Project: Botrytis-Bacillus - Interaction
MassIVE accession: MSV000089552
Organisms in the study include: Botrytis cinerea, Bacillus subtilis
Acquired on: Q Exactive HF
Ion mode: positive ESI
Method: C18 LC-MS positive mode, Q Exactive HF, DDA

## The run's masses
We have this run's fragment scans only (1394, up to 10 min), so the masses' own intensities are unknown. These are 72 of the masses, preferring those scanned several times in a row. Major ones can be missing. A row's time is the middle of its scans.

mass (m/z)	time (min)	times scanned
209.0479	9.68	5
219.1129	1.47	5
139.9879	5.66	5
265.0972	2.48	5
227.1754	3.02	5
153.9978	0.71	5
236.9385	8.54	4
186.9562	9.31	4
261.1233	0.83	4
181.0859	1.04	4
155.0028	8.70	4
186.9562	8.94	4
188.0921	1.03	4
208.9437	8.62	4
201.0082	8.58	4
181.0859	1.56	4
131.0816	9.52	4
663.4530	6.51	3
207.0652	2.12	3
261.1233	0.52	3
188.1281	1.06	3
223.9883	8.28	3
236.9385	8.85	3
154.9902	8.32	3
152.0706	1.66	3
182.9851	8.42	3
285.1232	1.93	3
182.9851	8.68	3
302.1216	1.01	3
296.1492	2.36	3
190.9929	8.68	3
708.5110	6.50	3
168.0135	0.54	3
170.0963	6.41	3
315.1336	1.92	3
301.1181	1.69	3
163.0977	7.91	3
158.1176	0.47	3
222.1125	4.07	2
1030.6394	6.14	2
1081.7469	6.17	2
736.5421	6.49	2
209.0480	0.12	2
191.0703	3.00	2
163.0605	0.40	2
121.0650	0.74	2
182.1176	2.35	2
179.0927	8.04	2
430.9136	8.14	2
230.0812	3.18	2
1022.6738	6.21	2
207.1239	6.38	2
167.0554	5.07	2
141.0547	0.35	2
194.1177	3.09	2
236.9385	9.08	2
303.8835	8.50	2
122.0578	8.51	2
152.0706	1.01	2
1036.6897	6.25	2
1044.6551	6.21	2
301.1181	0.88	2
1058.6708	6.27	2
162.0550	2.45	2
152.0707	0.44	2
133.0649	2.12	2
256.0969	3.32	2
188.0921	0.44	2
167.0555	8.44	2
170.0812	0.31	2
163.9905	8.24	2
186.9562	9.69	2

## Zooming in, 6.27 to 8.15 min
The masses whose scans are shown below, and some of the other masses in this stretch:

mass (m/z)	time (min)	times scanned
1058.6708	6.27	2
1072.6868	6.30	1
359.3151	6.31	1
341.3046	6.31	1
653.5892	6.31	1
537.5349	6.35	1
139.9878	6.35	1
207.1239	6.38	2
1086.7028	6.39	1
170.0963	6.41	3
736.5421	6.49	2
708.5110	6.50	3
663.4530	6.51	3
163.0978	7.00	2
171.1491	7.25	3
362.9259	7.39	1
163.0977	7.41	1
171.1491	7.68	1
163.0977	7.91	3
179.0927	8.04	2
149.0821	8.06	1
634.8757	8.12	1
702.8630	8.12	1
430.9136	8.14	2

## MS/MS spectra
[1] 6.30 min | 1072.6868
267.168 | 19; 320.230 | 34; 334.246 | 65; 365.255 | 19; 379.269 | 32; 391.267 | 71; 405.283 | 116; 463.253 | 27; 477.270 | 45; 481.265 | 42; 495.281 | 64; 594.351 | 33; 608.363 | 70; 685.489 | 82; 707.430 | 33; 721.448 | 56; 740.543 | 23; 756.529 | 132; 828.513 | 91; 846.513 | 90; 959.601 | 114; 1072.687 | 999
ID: Fragment formulas: 391.267 C16H35N6O5+, 334.246 C14H32N5O4+, 320.230 C13H30N5O4+. [M+Na]+ of C54H95N7O13; a weak lead is CC(C)CCCCCCCCCCC1CC(O)=NC(CCC(=O)O)C(O)=NC(CC(C)C)C(O)=NC(CC(C)C)C(O)=NC(CC(C)C)C(O)=NC(CC(=O)O)C(O)=NC(CC(C)C)C(O)=NC(C(C)C)C(=O)O1 or something close to it. Confidence 0.50. Class: Peptidomimetics.

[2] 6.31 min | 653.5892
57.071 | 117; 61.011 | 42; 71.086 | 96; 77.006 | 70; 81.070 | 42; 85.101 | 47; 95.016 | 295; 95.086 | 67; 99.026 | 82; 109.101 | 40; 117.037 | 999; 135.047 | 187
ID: Fragments with one fitting formula: 95.086 C7H11+, 71.086 C5H11+, 57.071 C4H9+. Formula candidates: C41H81O3S+ 0.28. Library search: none.

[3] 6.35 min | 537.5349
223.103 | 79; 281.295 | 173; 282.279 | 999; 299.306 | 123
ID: Assigned product ions: 299.306 C18H39N2O+, 282.279 C18H36NO+, 281.295 C18H37N2+. [M+H]+ of C34H68N2O2; probably N-[2-(hexadecanoylamino)ethyl]hexadecanamide, CCCCCCCCCCCCCCCC(=O)NCCNC(=O)CCCCCCCCCCCCCCC or a near isomer. Confidence 0.72. Class: Fatty Acyls.

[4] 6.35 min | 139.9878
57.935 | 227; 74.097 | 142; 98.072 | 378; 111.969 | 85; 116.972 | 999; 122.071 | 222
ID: Likely inorganic or metal-containing ion. This scan alone may not settle the call. Confidence 0.78.

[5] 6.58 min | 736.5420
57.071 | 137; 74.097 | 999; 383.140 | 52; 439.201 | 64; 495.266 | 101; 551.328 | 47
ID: Ion formula probably C51H71NNaO+. This scan alone may not settle the call. Confidence 0.83.

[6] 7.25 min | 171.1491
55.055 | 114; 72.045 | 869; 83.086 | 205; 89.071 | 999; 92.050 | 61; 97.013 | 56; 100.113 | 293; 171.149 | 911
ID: Peaks explained: 100.113 C6H14N+, 89.071 C3H9N2O+, 72.045 C3H6NO+. C9H19N2O+; most likely C9H18N2O as [M+H]+. No structure assigned. Confidence 0.89.
Structure candidates for C9H18N2O [M+H]+, most likely first:
3-Cyclohexyl-1,1-dimethylurea, CN(C)C(=O)NC1CCCCC1 0.28
something else 0.72

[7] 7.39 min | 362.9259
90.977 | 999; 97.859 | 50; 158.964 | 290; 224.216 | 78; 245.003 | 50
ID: Likely salt cluster ion. Confidence 0.65.

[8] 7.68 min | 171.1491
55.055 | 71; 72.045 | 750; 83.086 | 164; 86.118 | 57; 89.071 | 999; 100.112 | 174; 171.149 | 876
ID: C9H19N2O+; most likely C9H18N2O as [M+H]+. No structure assigned. Confidence 0.89.
Structure candidates for C9H18N2O [M+H]+, most likely first:
3-Cyclohexyl-1,1-dimethylurea, CN(C)C(=O)NC1CCCCC1 0.28
something else 0.72

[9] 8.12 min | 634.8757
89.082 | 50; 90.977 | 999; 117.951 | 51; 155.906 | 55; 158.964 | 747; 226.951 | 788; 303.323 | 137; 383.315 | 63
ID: Likely salt cluster ion. Confidence 0.80.

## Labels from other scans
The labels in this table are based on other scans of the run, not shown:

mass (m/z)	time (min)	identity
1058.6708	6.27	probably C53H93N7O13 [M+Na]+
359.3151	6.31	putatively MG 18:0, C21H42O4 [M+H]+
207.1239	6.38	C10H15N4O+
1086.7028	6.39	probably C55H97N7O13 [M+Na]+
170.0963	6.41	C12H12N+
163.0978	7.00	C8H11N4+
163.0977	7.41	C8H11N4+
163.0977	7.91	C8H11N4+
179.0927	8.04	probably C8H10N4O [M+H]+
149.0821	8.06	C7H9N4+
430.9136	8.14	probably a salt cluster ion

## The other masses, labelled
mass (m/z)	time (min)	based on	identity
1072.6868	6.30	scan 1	tentatively CC(C)CCCCCCCCCCC1CC(O)=NC(CCC(=O)O)C(O)=NC(CC(C)C)C(O)=NC(CC(C)C)C(O)=NC(CC(C)C)C(O)=NC(CC(=O)O)C(O)=NC(CC(C)C)C(O)=NC(C(C)C)C(=O)O1 or an isomer, C54H95N7O13 [M+Na]+
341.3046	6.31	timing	probably [M+H-H2O]+ of the molecule that gives 359.3151 (putatively MG 18:0)
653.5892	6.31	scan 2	unassigned
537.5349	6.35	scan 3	likely N-[2-(hexadecanoylamino)ethyl]hexadecanamide or an isomer, C34H68N2O2 [M+H]+, usually a lab contaminant
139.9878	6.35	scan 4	probably an inorganic or metal-containing ion
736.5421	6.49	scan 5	tentatively C51H71NNaO+
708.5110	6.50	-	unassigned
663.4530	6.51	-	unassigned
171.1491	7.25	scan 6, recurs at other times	probably C9H18N2O [M+H]+ (perhaps background, or a peak's tail)
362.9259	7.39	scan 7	probably a salt cluster ion
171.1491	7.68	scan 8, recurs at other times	probably C9H18N2O [M+H]+ (perhaps background, or a peak's tail)
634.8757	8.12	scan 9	probably a salt cluster ion
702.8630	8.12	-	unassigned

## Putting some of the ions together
- At 6.31 min, 2 masses probably come from one molecule, putatively MG 18:0 (C21H42O4): 359.3151 [M+H]+ and 341.3046 [M+H-H2O]+.